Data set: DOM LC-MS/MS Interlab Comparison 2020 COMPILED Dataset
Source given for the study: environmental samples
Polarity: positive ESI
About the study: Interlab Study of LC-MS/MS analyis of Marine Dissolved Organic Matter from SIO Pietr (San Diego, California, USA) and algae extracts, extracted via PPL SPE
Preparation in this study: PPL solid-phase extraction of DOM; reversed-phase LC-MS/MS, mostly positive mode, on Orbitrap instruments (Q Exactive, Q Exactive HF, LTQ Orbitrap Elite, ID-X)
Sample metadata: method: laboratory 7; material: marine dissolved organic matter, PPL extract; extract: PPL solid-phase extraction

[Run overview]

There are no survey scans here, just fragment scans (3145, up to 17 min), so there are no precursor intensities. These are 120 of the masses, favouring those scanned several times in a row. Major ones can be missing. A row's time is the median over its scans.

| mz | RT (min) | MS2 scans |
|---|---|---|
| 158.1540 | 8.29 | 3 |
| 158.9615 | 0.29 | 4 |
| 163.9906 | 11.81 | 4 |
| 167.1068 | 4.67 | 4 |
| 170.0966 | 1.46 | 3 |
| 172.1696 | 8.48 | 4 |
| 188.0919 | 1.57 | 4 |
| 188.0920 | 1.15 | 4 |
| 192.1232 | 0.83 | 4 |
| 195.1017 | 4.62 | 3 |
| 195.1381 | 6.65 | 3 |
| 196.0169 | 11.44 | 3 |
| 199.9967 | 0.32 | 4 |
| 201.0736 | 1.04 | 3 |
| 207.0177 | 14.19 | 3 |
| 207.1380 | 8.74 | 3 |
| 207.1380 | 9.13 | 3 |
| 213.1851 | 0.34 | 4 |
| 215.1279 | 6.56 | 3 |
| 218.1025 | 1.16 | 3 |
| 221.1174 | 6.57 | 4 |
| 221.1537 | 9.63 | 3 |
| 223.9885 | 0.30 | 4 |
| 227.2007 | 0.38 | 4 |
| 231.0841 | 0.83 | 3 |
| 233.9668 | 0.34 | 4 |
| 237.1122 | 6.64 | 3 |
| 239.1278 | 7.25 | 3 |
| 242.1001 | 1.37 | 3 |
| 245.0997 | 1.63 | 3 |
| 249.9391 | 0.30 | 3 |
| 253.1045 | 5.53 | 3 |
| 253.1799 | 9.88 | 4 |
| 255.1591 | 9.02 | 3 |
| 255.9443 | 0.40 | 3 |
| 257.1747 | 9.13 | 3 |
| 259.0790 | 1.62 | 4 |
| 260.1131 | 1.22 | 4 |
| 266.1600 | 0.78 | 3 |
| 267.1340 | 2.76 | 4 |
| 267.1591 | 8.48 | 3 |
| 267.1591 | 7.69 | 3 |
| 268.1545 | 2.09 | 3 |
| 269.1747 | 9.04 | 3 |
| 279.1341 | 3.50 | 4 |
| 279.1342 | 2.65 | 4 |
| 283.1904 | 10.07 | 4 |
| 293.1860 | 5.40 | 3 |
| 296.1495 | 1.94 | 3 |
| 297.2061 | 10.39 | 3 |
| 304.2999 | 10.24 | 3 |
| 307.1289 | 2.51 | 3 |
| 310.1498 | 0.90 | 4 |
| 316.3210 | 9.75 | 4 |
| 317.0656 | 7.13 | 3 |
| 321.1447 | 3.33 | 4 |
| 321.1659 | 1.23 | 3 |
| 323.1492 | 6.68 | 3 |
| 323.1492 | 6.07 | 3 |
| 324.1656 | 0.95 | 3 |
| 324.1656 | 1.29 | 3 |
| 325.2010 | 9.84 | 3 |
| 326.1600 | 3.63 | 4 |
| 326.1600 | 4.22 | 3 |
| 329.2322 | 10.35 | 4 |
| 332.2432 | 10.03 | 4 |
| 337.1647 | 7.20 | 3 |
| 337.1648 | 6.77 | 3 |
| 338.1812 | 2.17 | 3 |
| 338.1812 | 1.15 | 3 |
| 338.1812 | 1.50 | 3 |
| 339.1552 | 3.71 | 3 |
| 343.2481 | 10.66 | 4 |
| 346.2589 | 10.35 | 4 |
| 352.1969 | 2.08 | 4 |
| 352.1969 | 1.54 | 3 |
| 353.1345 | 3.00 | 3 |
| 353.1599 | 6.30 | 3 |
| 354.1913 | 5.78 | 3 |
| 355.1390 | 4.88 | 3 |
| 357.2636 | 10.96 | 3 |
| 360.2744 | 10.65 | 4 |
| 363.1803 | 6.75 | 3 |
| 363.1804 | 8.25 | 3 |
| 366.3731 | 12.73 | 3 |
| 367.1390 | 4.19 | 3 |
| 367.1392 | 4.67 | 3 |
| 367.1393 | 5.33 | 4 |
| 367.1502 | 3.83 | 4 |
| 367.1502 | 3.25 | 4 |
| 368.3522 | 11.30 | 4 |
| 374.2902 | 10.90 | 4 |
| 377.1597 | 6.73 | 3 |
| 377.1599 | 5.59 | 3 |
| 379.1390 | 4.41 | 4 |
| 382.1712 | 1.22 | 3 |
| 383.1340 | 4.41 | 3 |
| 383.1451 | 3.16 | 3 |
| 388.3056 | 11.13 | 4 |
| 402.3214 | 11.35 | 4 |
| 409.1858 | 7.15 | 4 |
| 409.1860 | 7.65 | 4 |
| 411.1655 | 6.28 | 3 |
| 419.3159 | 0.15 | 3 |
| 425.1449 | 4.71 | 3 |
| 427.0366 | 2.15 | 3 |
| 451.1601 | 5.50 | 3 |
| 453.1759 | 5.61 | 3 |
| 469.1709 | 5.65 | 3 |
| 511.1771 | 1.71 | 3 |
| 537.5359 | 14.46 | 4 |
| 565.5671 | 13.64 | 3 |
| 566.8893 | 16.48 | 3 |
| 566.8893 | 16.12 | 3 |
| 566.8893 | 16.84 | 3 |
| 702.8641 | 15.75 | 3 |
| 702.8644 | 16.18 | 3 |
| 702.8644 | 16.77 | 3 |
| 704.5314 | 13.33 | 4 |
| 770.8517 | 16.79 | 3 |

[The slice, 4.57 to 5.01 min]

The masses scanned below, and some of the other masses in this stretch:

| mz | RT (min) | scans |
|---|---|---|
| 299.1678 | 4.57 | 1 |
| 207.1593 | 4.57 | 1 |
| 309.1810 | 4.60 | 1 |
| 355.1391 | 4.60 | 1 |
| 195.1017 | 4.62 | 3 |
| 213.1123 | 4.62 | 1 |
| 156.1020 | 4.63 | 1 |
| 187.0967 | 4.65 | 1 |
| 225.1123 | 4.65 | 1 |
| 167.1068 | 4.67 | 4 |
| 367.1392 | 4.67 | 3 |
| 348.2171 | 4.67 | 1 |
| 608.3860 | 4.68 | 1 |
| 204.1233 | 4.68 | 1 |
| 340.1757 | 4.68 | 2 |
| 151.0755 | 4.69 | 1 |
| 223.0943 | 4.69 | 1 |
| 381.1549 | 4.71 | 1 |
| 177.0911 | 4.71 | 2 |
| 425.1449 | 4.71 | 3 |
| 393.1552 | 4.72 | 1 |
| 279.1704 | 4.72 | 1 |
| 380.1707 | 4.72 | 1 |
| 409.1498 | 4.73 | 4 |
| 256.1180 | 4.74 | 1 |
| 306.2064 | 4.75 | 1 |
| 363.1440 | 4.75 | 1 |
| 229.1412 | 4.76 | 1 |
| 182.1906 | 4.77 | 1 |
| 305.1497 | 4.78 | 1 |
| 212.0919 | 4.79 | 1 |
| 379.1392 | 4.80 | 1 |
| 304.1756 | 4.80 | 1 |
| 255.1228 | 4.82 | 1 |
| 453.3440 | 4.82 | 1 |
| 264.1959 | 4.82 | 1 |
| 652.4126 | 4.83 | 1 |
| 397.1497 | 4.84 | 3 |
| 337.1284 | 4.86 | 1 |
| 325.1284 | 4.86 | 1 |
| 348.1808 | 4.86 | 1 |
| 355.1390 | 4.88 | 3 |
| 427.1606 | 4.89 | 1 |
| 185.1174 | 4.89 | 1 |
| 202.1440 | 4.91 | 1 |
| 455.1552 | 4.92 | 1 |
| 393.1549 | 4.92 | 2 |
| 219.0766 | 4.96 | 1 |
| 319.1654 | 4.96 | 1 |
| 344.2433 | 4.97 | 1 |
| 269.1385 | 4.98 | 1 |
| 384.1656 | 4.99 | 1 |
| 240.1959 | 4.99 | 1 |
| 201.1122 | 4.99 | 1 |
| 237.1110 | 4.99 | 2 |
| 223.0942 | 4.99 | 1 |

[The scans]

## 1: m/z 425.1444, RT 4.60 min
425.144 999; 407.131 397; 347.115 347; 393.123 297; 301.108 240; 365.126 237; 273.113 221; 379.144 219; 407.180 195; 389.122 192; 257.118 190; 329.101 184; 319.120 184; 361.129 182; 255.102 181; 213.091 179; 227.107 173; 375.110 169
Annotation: Ion C20H25O10+, likely [M+H]+ of C20H24O10; structure open. Estimated probability 0.85.
Peak assignments:
  425.144 C20H25O10+ precursor
  361.129 C19H21O7+
  347.115 C18H19O7+
  301.108 C17H17O5+
  273.113 C16H17O4+
  257.118 C16H17O3+
  255.102 C16H15O3+
  227.107 C15H15O2+
  213.091 C14H13O2+

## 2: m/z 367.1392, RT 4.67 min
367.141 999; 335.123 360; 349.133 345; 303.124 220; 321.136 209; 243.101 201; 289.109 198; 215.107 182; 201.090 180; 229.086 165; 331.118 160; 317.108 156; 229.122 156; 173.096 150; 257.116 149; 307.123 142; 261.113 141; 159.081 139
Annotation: Ion C18H23O8+, likely [M+H]+ of C18H22O8; structure open. Estimated probability 0.94.
Peak assignments:
  367.141 C18H23O8+ precursor
  331.118 C18H19O6+
  303.124 C17H19O5+
  261.113 C15H17O4+
  229.086 C14H13O3+
  215.107 C14H15O2+
  159.081 C11H11O+

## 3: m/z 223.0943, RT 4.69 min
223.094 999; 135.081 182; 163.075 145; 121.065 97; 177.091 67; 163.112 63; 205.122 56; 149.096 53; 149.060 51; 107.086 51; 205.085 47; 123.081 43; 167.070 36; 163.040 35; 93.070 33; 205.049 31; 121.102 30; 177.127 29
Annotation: Ion C10H16NaO4+, likely [M+Na]+ of C10H16O4; structure open. Estimated probability 0.86.
Peak assignments:
  223.094 C10H16NaO4+ precursor
  167.070 C9H11O3+
  163.075 C10H11O2+
  149.096 C10H13O+
  149.060 C9H9O2+
  135.081 C9H11O+
  123.081 C8H11O+
  121.102 C9H13+
  121.065 C8H9O+
  107.086 C8H11+
  93.070 C7H9+
Structure candidates for C10H16O4 [M+Na]+, most likely first:
  Camphoric acid, CC1(C(=O)O)CCC(C(=O)O)C1(C)C, p=0.10
  none of these, p=0.90

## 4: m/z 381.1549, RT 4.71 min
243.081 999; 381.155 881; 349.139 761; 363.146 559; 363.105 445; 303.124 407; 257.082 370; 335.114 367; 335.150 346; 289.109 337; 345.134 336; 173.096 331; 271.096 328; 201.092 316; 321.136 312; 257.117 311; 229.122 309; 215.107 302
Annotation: Ion formula probably C19H25O8+.

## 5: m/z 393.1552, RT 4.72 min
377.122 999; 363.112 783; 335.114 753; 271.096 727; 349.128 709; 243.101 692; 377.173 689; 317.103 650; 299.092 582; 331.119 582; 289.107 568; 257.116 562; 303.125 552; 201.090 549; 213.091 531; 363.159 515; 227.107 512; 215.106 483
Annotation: Ion formula probably C20H25O8+. Estimated probability 0.84.
Peak assignments:
  335.114 C17H19O7+
  331.119 C18H19O6+
  317.103 C17H17O6+
  299.092 C17H15O5+
  289.107 C16H17O5+
  227.107 C15H15O2+
  213.091 C14H13O2+

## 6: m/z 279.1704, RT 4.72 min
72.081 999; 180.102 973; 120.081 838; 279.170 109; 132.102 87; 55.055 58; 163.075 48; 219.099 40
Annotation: Ion C15H23N2O3+, likely [M+H]+ of C15H22N2O3; structure open. Estimated probability 0.98.
Peak assignments:
  279.170 C15H23N2O3+ precursor
  180.102 C10H14NO2+
  163.075 C10H11O2+
  132.102 C6H14NO2+
  120.081 C8H10N+
  72.081 C4H10N+
  55.055 C4H7+
Structure candidates for C15H22N2O3 [M+H]+, most likely first:
  COC(=O)C(Cc1ccccc1)NC(=O)C(N)C(C)C, p=0.52
  methyl 2-(2-aminopentanoylamino)-3-phenylpropanoate, CCCC(N)C(=O)NC(Cc1ccccc1)C(=O)OC, p=0.08
  none of these, p=0.40

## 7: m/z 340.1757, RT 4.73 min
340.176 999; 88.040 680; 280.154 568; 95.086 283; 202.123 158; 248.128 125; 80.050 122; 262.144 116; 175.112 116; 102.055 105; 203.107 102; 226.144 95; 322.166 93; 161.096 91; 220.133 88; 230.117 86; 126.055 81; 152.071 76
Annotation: Ion C17H26NO6+, likely [M+H]+ of C17H25NO6; structure open. Estimated probability 0.81. Likely class: Carboxylic acids and derivatives.
Peak assignments:
  340.176 C17H26NO6+ precursor
  322.166 C17H24NO5+
  262.144 C15H20NO3+
  248.128 C14H18NO3+
  226.144 C12H20NO3+
  220.133 C13H18NO2+
  203.107 C13H15O2+
  202.123 C13H16NO+
  175.112 C12H15O+
  161.096 C11H13O+
  152.071 C8H10NO2+
  126.055 C6H8NO2+
  102.055 C4H8NO2+
  95.086 C7H11+
  88.040 C3H6NO2+
  80.050 C5H6N+

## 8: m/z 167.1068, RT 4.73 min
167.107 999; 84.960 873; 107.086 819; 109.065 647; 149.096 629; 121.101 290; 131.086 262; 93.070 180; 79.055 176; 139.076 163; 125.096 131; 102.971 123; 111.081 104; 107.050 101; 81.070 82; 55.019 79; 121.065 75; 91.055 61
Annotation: The ion is C10H15O2+. Estimated probability 1.00.
Peak assignments:
  167.107 C10H15O2+ precursor
  149.096 C10H13O+
  139.076 C8H11O2+
  131.086 C10H11+
  125.096 C8H13O+
  121.101 C9H13+
  121.065 C8H9O+
  111.081 C7H11O+
  109.065 C7H9O+
  107.086 C8H11+
  107.050 C7H7O+
  93.070 C7H9+
  91.055 C7H7+
  81.070 C6H9+
  79.055 C6H7+
  55.019 C3H3O+

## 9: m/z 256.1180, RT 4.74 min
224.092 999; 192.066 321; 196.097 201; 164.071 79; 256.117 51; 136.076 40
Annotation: Ion C12H18NO5+, likely [M+H]+ of C12H17NO5; structure open. Estimated probability 0.94.
Peak assignments:
  256.117 C12H18NO5+ precursor
  224.092 C11H14NO4+
  196.097 C10H14NO3+
  192.066 C10H10NO3+
  164.071 C9H10NO2+
  136.076 C8H10NO+
Structure candidates for C12H17NO5 [M+H]+, most likely first:
  COC(=O)CCC1(C)C=C(CC(=O)OC)NC1=O, p=0.08
  COC(=O)C=C1CNC(=O)C1(C)CCC(=O)OC, p=0.06
  COC(=O)CCC1C(=O)NC2(C)OC(=O)CC12C, p=0.04
  none of these, p=0.82

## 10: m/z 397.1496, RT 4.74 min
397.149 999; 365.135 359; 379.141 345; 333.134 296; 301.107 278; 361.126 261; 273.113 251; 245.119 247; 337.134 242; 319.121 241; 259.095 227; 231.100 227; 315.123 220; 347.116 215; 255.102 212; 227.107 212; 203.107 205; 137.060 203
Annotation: The ion is C19H25O9+. Estimated probability 0.91.
Peak assignments:
  397.149 C19H25O9+ precursor
  333.134 C18H21O6+
  315.123 C18H19O5+
  301.107 C17H17O5+
  273.113 C16H17O4+
  255.102 C16H15O3+
  245.119 C15H17O3+
  227.107 C15H15O2+
  203.107 C13H15O2+
  137.060 C8H9O2+

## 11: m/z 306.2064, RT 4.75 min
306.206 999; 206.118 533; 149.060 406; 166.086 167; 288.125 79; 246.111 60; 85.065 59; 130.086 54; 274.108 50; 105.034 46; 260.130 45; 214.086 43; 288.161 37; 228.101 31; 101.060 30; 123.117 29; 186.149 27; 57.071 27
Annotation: Ion C18H28NO3+, likely [M+H]+ of C18H27NO3; structure open. Estimated probability 0.95.
Peak assignments:
  306.206 C18H28NO3+ precursor
  206.118 C12H16NO2+
  186.149 C10H20NO2+
  166.086 C9H12NO2+
  149.060 C9H9O2+
  130.086 C6H12NO2+
  123.117 C9H15+
  105.034 C7H5O+
  101.060 C5H9O2+
  85.065 C5H9O+
  57.071 C4H9+
Structure candidates for C18H27NO3 [M+H]+, most likely first:
  CC1(C)CC(O)CC(C)(C)N1CCOC(=O)c1ccccc1 (in silico), p=0.13
  none of these, p=0.87

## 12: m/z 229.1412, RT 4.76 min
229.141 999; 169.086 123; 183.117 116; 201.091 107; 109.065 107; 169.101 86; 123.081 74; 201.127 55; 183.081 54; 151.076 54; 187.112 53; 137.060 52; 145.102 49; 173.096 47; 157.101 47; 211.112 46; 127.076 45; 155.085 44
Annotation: The ion is C10H22NaO4+. This ion alone may not settle the call.

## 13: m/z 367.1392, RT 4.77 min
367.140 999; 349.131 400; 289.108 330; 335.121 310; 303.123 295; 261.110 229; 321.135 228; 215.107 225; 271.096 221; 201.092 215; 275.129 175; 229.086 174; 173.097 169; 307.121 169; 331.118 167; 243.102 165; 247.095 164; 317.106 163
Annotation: Ion C18H23O8+, likely [M+H]+ of C18H22O8; structure open. Estimated probability 0.94.
Peak assignments:
  367.140 C18H23O8+ precursor
  331.118 C18H19O6+
  321.135 C17H21O6+
  303.123 C17H19O5+
  289.108 C16H17O5+
  275.129 C16H19O4+
  271.096 C16H15O4+
  243.102 C15H15O3+
  215.107 C14H15O2+
  201.092 C13H13O2+
  173.097 C12H13O+

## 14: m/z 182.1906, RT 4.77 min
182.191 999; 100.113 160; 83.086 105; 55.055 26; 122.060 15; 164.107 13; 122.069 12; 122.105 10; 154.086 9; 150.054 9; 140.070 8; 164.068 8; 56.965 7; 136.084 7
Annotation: The ion is C12H24N+. Estimated probability 1.00.
Peak assignments:
  182.191 C12H24N+ precursor
  100.113 C6H14N+
  83.086 C6H11+
  55.055 C4H7+

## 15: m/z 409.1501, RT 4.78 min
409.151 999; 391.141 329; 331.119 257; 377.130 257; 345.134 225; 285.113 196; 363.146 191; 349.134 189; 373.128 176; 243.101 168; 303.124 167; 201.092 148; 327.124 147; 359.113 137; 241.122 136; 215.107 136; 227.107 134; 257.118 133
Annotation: Ion C20H25O9+, likely [M+H]+ of C20H24O9; structure open. Estimated probability 0.95.
Peak assignments:
  409.151 C20H25O9+ precursor
  363.146 C19H23O7+
  359.113 C19H19O7+
  345.134 C19H21O6+
  331.119 C18H19O6+
  327.124 C19H19O5+
  303.124 C17H19O5+
  285.113 C17H17O4+
  257.118 C16H17O3+
  243.101 C15H15O3+
  227.107 C15H15O2+
  215.107 C14H15O2+
  201.092 C13H13O2+

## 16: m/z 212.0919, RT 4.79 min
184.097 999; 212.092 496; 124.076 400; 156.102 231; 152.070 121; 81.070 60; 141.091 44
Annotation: The ion is C10H14NO4+. Estimated probability 0.99.
Peak assignments:
  212.092 C10H14NO4+ precursor
  184.097 C9H14NO3+
  156.102 C8H14NO2+
  152.070 C8H10NO2+
  141.091 C8H13O2+
  124.076 C7H10NO+
  81.070 C6H9+

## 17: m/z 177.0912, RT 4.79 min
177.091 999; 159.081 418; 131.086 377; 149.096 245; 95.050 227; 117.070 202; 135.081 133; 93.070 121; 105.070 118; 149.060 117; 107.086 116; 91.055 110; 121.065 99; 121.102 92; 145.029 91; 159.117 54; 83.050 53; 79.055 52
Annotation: The ion is C11H13O2+. Estimated probability 1.00.
Peak assignments:
  177.091 C11H13O2+ precursor
  159.081 C11H11O+
  149.096 C10H13O+
  149.060 C9H9O2+
  135.081 C9H11O+
  131.086 C10H11+
  121.102 C9H13+
  121.065 C8H9O+
  117.070 C9H9+
  107.086 C8H11+
  105.070 C8H9+
  95.050 C6H7O+
  93.070 C7H9+
  91.055 C7H7+
  83.050 C5H7O+
  79.055 C6H7+

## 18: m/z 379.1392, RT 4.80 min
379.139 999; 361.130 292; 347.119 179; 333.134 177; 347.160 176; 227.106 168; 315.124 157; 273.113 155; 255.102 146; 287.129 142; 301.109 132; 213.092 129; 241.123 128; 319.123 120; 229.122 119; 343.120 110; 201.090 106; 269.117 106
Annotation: Ion C19H23O8+, likely [M+H]+ of C19H22O8; structure open. Estimated probability 0.80.
Peak assignments:
  379.139 C19H23O8+ precursor
  361.130 C19H21O7+
  343.120 C19H19O6+
  333.134 C18H21O6+
  315.124 C18H19O5+
  301.109 C17H17O5+
  287.129 C17H19O4+
  273.113 C16H17O4+
  255.102 C16H15O3+
  241.123 C16H17O2+
  213.092 C14H13O2+

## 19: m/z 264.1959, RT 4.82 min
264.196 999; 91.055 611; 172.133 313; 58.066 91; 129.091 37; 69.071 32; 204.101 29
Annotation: Ion C16H26NO2+, likely [M]+ of C16H26NO2; structure open. Estimated probability 0.90.
Peak assignments:
  264.196 C16H26NO2+ precursor
  172.133 C9H18NO2+
  129.091 C7H13O2+
  91.055 C7H7+
  69.071 C5H9+
  58.066 C3H8N+
Structure candidates, most likely first:
  COC(=O)CCCCC[N+](C)(C)Cc1ccccc1 as [M]+ (in silico), p=0.21
  methyl 6-[benzyl(ethyl)amino]hexanoate, CCN(CCCCCC(=O)OC)Cc1ccccc1 as [M+H]+, p=0.09
  none of these, p=0.70

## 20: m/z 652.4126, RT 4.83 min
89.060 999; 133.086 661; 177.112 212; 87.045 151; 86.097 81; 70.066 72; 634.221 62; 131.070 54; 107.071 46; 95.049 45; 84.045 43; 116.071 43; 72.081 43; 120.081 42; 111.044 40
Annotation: [M+NH4]+ of C28H58O15, probably HO-PEG14-OH, OCCOCCOCCOCCOCCOCCOCCOCCOCCOCCOCCOCCOCCOCCO. Estimated probability 0.81.
Peak assignments:
  177.112 C8H17O4+ (piece *CCOCCOCCOCCO)
  133.086 C6H13O3+ (piece *CCOCCOCCO)
  131.070 C6H11O3+
  111.044 C6H7O2+
  107.071 C4H11O3+ (piece *OCCOCCO)
  95.049 C6H7O+
  89.060 C4H9O2+ (piece *CCOCCO)
  87.045 C4H7O2+
Structure candidates for C28H58O15 [M+NH4]+, most likely first:
  HO-PEG14-OH, OCCOCCOCCOCCOCCOCCOCCOCCOCCOCCOCCOCCOCCOCCO, p=0.81
  none of these, p=0.19

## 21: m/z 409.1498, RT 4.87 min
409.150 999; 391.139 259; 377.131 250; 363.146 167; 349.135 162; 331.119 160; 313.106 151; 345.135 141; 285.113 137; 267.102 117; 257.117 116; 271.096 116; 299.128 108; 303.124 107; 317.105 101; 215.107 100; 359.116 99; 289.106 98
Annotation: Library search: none. No confident formula. Mass differences fit CH2O2 to 363.146, CH2O2 + H2O to 345.135.

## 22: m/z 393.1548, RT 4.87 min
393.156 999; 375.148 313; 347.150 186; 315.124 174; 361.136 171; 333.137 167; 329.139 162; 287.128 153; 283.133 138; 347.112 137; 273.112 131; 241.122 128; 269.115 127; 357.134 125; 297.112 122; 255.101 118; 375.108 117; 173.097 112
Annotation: Ion formula probably C20H25O8+. Estimated probability 0.58.
Peak assignments:
  393.156 C20H25O8+ precursor
  357.134 C20H21O6+
  347.150 C19H23O6+
  329.139 C19H21O5+
  315.124 C18H19O5+
  287.128 C17H19O4+
  273.112 C16H17O4+
  241.122 C16H17O2+
  173.097 C12H13O+

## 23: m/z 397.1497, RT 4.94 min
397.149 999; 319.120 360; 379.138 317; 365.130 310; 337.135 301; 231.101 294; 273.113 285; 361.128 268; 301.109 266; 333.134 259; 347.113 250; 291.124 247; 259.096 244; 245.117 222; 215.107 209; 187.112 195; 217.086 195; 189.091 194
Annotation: Ion C19H25O9+, likely [M+H]+ of C19H24O9; structure open. Estimated probability 0.92.
Peak assignments:
  397.149 C19H25O9+ precursor
  347.113 C18H19O7+
  333.134 C18H21O6+
  301.109 C17H17O5+
  291.124 C16H19O5+
  273.113 C16H17O4+
  245.117 C15H17O3+
  215.107 C14H15O2+
  189.091 C12H13O2+
  187.112 C13H15O+

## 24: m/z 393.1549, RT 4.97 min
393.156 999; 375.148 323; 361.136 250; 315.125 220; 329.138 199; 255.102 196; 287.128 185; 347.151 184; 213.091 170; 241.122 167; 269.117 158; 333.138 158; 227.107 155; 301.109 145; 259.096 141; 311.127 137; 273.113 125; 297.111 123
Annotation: Ion C20H25O8+, likely [M+H]+ of C20H24O8; structure open. Estimated probability 0.86.
Peak assignments:
  393.156 C20H25O8+ precursor
  347.151 C19H23O6+
  273.113 C16H17O4+
  269.117 C17H17O3+
  255.102 C16H15O3+
  227.107 C15H15O2+
  213.091 C14H13O2+

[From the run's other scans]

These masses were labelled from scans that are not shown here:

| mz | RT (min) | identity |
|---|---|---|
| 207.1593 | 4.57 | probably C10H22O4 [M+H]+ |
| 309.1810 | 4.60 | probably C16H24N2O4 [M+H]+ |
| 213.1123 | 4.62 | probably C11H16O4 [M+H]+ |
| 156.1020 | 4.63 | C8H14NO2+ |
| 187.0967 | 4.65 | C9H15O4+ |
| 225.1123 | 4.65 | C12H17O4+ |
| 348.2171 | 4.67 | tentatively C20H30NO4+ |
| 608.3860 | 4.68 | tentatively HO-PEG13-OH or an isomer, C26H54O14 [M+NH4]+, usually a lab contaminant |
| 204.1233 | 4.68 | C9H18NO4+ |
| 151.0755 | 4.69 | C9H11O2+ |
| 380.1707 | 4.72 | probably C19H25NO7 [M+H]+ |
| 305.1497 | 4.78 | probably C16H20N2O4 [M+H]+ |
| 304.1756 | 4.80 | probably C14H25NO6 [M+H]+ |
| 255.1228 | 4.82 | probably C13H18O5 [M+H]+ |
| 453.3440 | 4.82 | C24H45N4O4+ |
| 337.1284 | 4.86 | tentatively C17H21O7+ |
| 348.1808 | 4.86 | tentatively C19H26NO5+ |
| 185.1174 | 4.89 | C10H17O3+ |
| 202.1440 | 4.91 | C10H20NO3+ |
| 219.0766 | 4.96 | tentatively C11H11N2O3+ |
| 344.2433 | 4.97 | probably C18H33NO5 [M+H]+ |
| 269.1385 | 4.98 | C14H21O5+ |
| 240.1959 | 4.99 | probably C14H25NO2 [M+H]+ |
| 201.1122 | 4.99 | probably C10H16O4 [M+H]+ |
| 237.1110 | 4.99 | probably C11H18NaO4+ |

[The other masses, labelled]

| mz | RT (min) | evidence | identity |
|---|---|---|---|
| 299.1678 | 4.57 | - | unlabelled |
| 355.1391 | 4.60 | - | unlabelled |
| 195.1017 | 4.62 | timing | probably [M+H-H2O]+ of the molecule that gives 213.1123 (C11H16O4) |
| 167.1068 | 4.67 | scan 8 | C10H15O2+ |
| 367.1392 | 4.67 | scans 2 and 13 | probably C18H22O8 [M+H]+ |
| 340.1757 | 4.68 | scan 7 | probably C17H25NO6 [M+H]+ |
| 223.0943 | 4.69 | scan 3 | probably C10H16O4 [M+Na]+ |
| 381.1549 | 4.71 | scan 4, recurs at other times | tentatively C19H25O8+ (perhaps background, or a peak's tail) |
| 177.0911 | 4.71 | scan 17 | C11H13O2+ |
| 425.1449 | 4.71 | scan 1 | probably C20H24O10 [M+H]+ |
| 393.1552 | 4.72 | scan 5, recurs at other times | tentatively C20H25O8+ (perhaps background, or a peak's tail) |
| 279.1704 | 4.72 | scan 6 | probably C15H22N2O3 [M+H]+ |
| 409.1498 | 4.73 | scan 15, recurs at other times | probably C20H24O9 [M+H]+ (perhaps background, or a peak's tail) |
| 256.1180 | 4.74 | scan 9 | probably C12H17NO5 [M+H]+ |
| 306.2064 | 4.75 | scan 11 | probably C18H27NO3 [M+H]+ |
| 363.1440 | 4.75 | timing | probably [M+H-NH3]+ of the molecule that gives 380.1707 (C19H25NO7) |
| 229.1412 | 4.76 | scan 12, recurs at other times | probably C10H22NaO4+ (perhaps background, or a peak's tail) |
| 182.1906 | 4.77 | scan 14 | C12H24N+ |
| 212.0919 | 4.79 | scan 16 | C10H14NO4+ |
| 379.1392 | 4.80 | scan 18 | probably C19H22O8 [M+H]+ |
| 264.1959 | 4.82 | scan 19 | probably C16H26NO2 [M]+ |
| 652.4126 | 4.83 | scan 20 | likely HO-PEG14-OH, C28H58O15 [M+NH4]+, usually a lab contaminant |
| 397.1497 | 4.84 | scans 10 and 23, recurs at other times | probably C19H24O9 [M+H]+ (perhaps background, or a peak's tail) |
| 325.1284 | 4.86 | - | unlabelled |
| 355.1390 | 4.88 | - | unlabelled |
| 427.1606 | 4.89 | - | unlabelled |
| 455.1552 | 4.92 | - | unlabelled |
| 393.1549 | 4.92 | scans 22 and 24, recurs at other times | probably C20H24O8 [M+H]+ (perhaps background, or a peak's tail) |
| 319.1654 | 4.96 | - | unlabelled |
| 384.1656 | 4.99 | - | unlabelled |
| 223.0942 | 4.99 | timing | probably [M+Na]+ of the molecule that gives 201.1122 (C10H16O4) |

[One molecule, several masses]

- At 4.62 min, 2 masses probably come from one molecule, C11H16O4: 213.1123 [M+H]+ and 195.1017 [M+H-H2O]+.
- At 4.72 min, 2 masses probably come from one molecule, C19H25NO7: 380.1707 [M+H]+ and 363.1440 [M+H-NH3]+.
- At 4.99 min, 2 masses probably come from one molecule, C10H16O4: 201.1122 [M+H]+ and 223.0942 [M+Na]+.